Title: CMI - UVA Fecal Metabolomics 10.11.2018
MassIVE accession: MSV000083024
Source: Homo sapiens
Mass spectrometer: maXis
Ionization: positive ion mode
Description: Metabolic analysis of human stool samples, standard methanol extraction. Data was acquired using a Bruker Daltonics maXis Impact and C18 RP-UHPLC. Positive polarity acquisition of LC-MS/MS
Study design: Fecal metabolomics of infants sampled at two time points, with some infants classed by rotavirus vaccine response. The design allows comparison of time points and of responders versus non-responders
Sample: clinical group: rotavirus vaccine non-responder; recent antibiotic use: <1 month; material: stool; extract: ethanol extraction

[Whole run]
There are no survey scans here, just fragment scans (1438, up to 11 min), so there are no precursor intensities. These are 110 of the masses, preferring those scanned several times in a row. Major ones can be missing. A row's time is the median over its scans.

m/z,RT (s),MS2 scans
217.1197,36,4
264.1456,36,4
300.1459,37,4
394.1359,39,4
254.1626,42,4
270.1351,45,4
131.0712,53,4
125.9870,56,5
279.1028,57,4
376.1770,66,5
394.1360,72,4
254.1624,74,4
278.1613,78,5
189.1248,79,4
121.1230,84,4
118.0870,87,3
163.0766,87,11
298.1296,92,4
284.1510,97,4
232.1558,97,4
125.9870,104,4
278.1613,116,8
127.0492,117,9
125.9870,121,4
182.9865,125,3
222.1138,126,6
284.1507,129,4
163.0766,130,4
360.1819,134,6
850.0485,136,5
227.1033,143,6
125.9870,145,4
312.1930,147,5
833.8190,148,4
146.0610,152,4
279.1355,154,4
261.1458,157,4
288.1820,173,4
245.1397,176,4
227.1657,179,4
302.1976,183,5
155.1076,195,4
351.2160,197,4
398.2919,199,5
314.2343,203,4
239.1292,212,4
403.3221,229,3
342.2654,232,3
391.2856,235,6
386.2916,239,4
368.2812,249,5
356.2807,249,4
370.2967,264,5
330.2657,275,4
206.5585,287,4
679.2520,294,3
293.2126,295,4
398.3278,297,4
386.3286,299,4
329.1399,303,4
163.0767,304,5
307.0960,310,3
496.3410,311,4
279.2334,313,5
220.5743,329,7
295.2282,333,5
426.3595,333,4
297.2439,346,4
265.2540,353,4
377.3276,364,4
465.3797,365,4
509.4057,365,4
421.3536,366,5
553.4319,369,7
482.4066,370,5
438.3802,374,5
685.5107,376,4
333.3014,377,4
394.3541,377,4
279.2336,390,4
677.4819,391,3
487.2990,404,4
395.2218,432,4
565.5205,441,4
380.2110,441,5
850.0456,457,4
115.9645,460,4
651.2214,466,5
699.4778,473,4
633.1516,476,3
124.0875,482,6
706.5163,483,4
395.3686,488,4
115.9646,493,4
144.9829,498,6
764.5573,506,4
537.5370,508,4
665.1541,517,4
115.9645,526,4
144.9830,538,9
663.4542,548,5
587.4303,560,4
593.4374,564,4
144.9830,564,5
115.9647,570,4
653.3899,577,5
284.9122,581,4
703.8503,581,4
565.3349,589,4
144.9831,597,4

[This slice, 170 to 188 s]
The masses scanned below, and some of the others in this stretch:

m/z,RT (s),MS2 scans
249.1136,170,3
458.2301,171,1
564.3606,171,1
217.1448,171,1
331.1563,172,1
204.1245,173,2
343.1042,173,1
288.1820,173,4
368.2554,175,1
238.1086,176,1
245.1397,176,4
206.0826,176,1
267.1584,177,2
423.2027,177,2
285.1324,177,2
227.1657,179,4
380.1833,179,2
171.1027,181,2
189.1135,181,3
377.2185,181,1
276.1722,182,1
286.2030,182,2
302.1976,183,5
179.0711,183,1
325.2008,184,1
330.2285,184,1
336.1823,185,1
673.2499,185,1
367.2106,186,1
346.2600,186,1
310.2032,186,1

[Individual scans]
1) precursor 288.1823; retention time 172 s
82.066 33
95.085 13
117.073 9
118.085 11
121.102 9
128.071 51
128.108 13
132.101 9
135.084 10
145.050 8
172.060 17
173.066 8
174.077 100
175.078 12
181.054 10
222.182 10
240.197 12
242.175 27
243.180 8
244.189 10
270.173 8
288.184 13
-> C14H26NO5+; most likely C14H25NO5 as [M+H]+. No structure assigned. (p = 0.82).
Annotated peaks: 82.066 = C5H8N+; 95.085 = C7H11+; 121.102 = C9H13+; 128.071 = C6H10NO2+; 128.108 = C7H14NO+; 145.050 = C6H9O4+; 174.077 = C7H12NO4+; 242.175 = C13H24NO3+; 270.173 = C14H24NO4+; 288.184 = C14H26NO5+ (precursor)

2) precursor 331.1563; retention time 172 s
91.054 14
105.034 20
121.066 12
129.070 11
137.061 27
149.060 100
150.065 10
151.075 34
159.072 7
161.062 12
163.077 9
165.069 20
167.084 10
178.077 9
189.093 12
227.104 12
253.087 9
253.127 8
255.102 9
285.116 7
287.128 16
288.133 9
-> C19H23O5+; most likely C19H22O5 as [M+H]+. No structure assigned. (p = 0.82).
Annotated peaks: 91.054 = C7H7+; 105.034 = C7H5O+; 121.066 = C8H9O+; 129.070 = C10H9+; 137.061 = C8H9O2+; 149.060 = C9H9O2+; 151.075 = C9H11O2+; 163.077 = C10H11O2+; 189.093 = C12H13O2+; 253.087 = C16H13O3+; 255.102 = C16H15O3+; 287.128 = C17H19O4+

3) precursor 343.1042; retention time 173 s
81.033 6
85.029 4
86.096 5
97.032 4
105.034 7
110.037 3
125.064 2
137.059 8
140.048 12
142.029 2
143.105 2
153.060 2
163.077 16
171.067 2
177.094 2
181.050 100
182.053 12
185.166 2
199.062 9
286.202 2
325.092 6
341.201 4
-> Tentatively COc1cc(C(=O)OCC2OC(O)C(O)C(O)C2O)cc(OC)c1O or a related isomer (C15H20O10, [M+H-H2O]+). A better scan would help confirm this. (p = 0.50).
Ranked candidates for C15H20O10 [M+H-H2O]+: COc1cc(C(=O)OCC2OC(O)C(O)C(O)C2O)cc(OC)c1O, p=0.24; Benzoic acid + 1O, 2MeO, O-Hex, COc1cc(C(=O)OC2OC(CO)C(O)C(O)C2O)cc(OC)c1O, p=0.07; COc1cc(C(=O)OC2C(O)OC(CO)C(O)C2O)cc(OC)c1O, p=0.04; COc1cc(C(=O)OC2C(O)C(O)OC(CO)C2O)cc(OC)c1O (in silico), p=0.03; none of these, p=0.62
Annotated peaks: 105.034 = C7H5O+; 140.048 = C7H8O3+•; 181.050 = C9H9O4+; 199.062 = C9H11O5+; 325.092 = C15H17O8+

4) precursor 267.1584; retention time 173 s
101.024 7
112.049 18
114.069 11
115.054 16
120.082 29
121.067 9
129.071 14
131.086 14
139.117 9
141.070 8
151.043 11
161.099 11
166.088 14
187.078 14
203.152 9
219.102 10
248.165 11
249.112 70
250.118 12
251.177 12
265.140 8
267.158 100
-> Small ions: 120.082 C8H10N+, 101.024 C4H5O3+. Formula: undetermined. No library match.

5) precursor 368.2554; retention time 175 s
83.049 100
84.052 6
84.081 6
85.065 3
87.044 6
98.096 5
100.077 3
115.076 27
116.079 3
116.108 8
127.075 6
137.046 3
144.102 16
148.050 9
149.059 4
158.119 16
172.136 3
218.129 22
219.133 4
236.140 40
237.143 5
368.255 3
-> Small ions: 158.119 C8H16NO2+, 98.096 C6H12N+, 87.044 C4H7O2+, 84.081 C5H10N+. Formula candidates: C19H34N3O4+ 0.33. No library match.

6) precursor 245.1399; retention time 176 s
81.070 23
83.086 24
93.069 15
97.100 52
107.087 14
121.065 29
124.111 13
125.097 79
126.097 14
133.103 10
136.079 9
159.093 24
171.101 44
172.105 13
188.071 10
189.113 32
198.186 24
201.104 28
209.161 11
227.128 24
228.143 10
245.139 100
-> Ion formula C12H21O5+; adduct and structure open. A better scan would help confirm this.

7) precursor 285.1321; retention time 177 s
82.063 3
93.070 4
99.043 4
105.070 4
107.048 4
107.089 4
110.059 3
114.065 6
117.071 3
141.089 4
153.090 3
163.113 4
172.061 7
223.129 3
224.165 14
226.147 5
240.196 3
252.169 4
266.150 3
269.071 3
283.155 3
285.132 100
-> Ion formula C12H22NaO6+; adduct and structure open. Another ion of the same compound would help confirm this.

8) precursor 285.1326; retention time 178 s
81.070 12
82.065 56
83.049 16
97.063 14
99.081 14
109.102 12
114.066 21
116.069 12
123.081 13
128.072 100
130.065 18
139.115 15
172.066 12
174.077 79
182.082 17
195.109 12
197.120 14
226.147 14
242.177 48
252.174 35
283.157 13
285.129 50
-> Small ions: 114.066 C4H8N3O+, 109.102 C8H13+, 82.065 C5H8N+, 81.070 C6H9+. Formula: undetermined. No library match.

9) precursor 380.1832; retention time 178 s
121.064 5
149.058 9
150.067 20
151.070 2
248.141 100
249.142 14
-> Likely CCCCCC(=O)Cc1cnc2ccn(C3OC(CO)C(O)C3O)c(=O)n12 (C18H25N3O6, [M+H]+). (p = 0.76). Likely class: Pyrimidine nucleosides.
Ranked candidates for C18H25N3O6 [M+H]+: CCCCCC(=O)Cc1cnc2ccn(C3OC(CO)C(O)C3O)c(=O)n12, p=0.76; none of these, p=0.24
Annotated peaks: 150.067 = C7H8N3O+; 248.141 = C13H18N3O2+

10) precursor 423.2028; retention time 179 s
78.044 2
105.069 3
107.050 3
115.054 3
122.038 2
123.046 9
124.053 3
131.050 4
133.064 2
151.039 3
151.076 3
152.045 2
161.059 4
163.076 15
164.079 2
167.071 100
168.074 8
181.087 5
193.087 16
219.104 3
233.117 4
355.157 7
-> Tentatively 5,5'-Dimethoxysecoisolariciresinol, COc1cc(CC(CO)C(CO)Cc2cc(OC)c(O)c(OC)c2)cc(OC)c1O (C22H30O8, [M+H]+). (p = 0.54). Likely class: Dibenzylbutane lignans.
Ranked candidates for C22H30O8 [M+H]+: 5,5'-Dimethoxysecoisolariciresinol, COc1cc(CC(CO)C(CO)Cc2cc(OC)c(O)c(OC)c2)cc(OC)c1O, p=0.54; COc1cc(CC(O)C(O)CC(O)CCc2cc(OC)c(O)c(OC)c2)ccc1O, p=0.04; none of these, p=0.42
Annotated peaks: 123.046 = C7H7O2+; 131.050 = C9H7O+; 163.076 = C10H11O2+; 167.071 = C9H11O3+; 181.087 = C10H13O3+; 193.087 = C11H13O3+; 355.157 = C21H23O5+

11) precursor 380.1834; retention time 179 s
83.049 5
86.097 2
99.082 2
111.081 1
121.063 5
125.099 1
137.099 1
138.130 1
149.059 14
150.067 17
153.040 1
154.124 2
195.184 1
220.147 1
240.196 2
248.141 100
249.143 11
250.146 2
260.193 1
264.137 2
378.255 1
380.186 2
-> Likely CCCCCC(=O)Cc1cnc2ccn(C3OC(CO)C(O)C3O)c(=O)n12 (C18H25N3O6, [M+H]+). (p = 0.75). Likely class: Pyrimidine nucleosides.
Ranked candidates for C18H25N3O6 [M+H]+: CCCCCC(=O)Cc1cnc2ccn(C3OC(CO)C(O)C3O)c(=O)n12, p=0.75; none of these, p=0.25
Annotated peaks: 83.049 = C5H7O+; 149.059 = C7H7N3O+•; 150.067 = C7H8N3O+; 248.141 = C13H18N3O2+; 380.186 = C18H26N3O6+ (precursor)

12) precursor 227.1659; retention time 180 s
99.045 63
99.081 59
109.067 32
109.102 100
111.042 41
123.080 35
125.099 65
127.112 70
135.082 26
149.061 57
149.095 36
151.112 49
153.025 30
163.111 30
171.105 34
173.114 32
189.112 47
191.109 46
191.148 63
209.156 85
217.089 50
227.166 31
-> Ion formula C13H23O3+; adduct and structure open.

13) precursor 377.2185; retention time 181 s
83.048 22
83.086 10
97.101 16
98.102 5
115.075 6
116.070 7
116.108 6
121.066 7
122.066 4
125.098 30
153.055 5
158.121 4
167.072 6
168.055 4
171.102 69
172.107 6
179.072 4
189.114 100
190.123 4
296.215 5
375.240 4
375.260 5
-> Ion formula C18H33O8+; adduct and structure open. (p = 1.00). Likely class: Fatty Acyls.
Annotated peaks: 83.086 = C6H11+; 97.101 = C7H13+; 115.075 = C6H11O2+; 121.066 = C8H9O+; 125.098 = C8H13O+; 153.055 = C8H9O3+; 171.102 = C9H15O3+; 179.072 = C10H11O3+; 189.114 = C9H17O4+

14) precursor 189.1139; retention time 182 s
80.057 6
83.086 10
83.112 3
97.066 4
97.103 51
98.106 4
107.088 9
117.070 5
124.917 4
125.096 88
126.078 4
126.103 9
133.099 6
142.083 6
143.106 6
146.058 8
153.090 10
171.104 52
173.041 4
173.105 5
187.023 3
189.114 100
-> Tentatively Azelaic acid, O=C(O)CCCCCCCC(=O)O (C9H16O4, [M+H]+). (p = 0.68). Likely class: Fatty Acyls.
Ranked candidates for C9H16O4 [M+H]+: Azelaic acid, O=C(O)CCCCCCCC(=O)O, p=0.68; none of these, p=0.32
Annotated peaks: 83.086 = C6H11+; 97.066 = C6H9O+; 97.103 = C7H13+; 117.070 = C9H9+; 125.096 = C8H13O+; 171.104 = C9H15O3+; 189.114 = C9H17O4+ (precursor)

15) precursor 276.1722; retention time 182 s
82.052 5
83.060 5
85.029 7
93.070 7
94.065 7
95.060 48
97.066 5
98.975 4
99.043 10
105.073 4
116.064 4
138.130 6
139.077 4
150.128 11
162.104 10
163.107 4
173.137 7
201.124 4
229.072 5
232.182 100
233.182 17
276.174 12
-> Ion formula C15H22N3O2+; adduct and structure open. (p = 0.95).
Ranked candidates for C15H21N3O2 [M+H]+: CCCCCc1cccn1C(Cc1cnc[nH]1)C(=O)O (in silico), p=0.12; none of these, p=0.88
Annotated peaks: 83.060 = C4H7N2+; 85.029 = C4H5O2+; 93.070 = C7H9+; 94.065 = C6H8N+; 95.060 = C5H7N2+; 139.077 = C8H11O2+; 150.128 = C10H16N+; 162.104 = C9H12N3+; 232.182 = C14H22N3+; 276.174 = C15H22N3O2+ (precursor)

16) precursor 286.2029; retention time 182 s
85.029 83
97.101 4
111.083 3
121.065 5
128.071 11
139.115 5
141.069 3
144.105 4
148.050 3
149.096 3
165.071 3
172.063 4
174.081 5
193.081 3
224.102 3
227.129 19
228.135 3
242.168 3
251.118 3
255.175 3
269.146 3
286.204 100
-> Ion formula C15H28NO4+; adduct and structure open. (p = 0.99). Likely class: Fatty Acyls.
Annotated peaks: 85.029 = C4H5O2+; 97.101 = C7H13+; 121.065 = C8H9O+; 128.071 = C6H10NO2+; 227.129 = C12H19O4+; 286.204 = C15H28NO4+ (precursor)

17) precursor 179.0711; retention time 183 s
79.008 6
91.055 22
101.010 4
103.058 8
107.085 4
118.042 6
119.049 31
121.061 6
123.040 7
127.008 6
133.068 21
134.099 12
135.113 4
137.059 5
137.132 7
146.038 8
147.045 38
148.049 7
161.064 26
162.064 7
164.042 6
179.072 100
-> Ion formula C10H11O3+; adduct and structure open.

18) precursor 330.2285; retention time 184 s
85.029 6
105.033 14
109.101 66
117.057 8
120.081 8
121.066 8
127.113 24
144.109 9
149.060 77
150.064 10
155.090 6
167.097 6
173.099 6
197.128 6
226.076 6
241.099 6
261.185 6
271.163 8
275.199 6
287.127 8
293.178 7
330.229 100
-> Best ion formula, uncertain: C17H32NO5+. (p = 0.57).
Annotated peaks: 85.029 = C4H5O2+; 105.033 = C7H5O+; 109.101 = C8H13+; 117.057 = C8H7N+•; 120.081 = C8H10N+; 121.066 = C8H9O+; 127.113 = C8H15O+; 149.060 = C9H9O2+; 330.229 = C17H32NO5+ (precursor)

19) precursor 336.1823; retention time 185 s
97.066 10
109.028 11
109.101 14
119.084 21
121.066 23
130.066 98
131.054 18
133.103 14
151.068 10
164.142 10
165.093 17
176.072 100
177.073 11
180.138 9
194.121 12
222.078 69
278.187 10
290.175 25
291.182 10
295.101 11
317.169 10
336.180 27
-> Best ion formula, uncertain: C18H26NO5+. A better scan would help confirm this. (p = 0.86).
Annotated peaks: 97.066 = C6H9O+; 109.028 = C6H5O2+; 109.101 = C8H13+; 121.066 = C8H9O+; 130.066 = C9H8N+; 133.103 = C10H13+; 176.072 = C10H10NO2+; 180.138 = C11H18NO+; 222.078 = C11H12NO4+; 336.180 = C18H26NO5+ (precursor)

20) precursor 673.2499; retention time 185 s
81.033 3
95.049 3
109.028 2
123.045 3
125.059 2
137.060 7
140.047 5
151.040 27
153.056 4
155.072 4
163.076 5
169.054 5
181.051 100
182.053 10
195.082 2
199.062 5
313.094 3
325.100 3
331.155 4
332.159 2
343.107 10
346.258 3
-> Ion formula C34H41O14+; adduct and structure open. (p = 0.97).
Annotated peaks: 137.060 = C8H9O2+; 151.040 = C8H7O3+; 155.072 = C8H11O3+; 163.076 = C10H11O2+; 181.051 = C9H9O4+; 199.062 = C9H11O5+; 331.155 = C19H23O5+

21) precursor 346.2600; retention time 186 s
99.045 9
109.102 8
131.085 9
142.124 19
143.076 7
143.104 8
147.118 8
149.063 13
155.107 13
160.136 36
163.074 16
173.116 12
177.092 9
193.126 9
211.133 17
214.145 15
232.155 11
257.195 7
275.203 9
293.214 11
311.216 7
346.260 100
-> Best ion formula, uncertain: C18H36NO5+. A better scan would help confirm this.

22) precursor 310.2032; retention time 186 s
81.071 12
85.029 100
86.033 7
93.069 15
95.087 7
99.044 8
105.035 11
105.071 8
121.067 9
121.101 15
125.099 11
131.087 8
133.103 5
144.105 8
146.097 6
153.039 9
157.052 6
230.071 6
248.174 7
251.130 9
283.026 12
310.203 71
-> Ion formula C17H28NO4+; adduct and structure open. (p = 0.97). Likely class: Fatty Acyls.
Annotated peaks: 81.071 = C6H9+; 85.029 = C4H5O2+; 99.044 = C5H7O2+; 105.035 = C7H5O+; 105.071 = C8H9+; 121.101 = C9H13+; 131.087 = C10H11+; 133.103 = C10H13+; 146.097 = C10H12N+; 251.130 = C14H19O4+; 310.203 = C17H28NO4+ (precursor)

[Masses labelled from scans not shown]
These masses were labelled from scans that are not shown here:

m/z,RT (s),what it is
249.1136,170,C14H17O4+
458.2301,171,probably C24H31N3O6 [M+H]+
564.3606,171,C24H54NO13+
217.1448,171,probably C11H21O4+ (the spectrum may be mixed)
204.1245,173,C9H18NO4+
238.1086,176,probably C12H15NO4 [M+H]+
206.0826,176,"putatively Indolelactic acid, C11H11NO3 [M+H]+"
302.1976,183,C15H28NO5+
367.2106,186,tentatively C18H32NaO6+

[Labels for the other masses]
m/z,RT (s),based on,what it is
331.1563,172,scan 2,probably C19H22O5 [M+H]+
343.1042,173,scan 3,"tentatively COc1cc(C(=O)OCC2OC(O)C(O)C(O)C2O)cc(OC)c1O or an isomer, C15H20O10 [M+H-H2O]+"
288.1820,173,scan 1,probably C14H25NO5 [M+H]+
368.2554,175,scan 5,unknown
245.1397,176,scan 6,probably C12H21O5+
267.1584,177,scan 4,unknown
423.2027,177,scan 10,"tentatively 5,5'-Dimethoxysecoisolariciresinol, C22H30O8 [M+H]+"
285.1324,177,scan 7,probably C12H22NaO6+
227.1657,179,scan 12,probably C13H23O3+
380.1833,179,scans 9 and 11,"likely CCCCCC(=O)Cc1cnc2ccn(C3OC(CO)C(O)C3O)c(=O)n12, C18H25N3O6 [M+H]+"
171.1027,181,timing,probably [M+H-H2O]+ of the molecule that gives 189.1135 (tentatively Azelaic acid)
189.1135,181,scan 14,"tentatively Azelaic acid, C9H16O4 [M+H]+"
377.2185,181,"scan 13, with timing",probably [2M+H]+ of the molecule that gives 189.1135 (tentatively Azelaic acid)
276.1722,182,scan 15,C15H22N3O2+
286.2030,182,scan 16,C15H28NO4+
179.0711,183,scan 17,probably C10H11O3+
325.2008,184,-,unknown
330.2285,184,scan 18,tentatively C17H32NO5+
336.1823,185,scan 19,tentatively C18H26NO5+
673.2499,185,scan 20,C34H41O14+
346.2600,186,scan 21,tentatively C18H36NO5+
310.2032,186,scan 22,C17H28NO4+

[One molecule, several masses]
- At 181 s, 3 masses probably come from one molecule, tentatively Azelaic acid (C9H16O4): 189.1135 [M+H]+, 171.1027 [M+H-H2O]+ and 377.2185 [2M+H]+.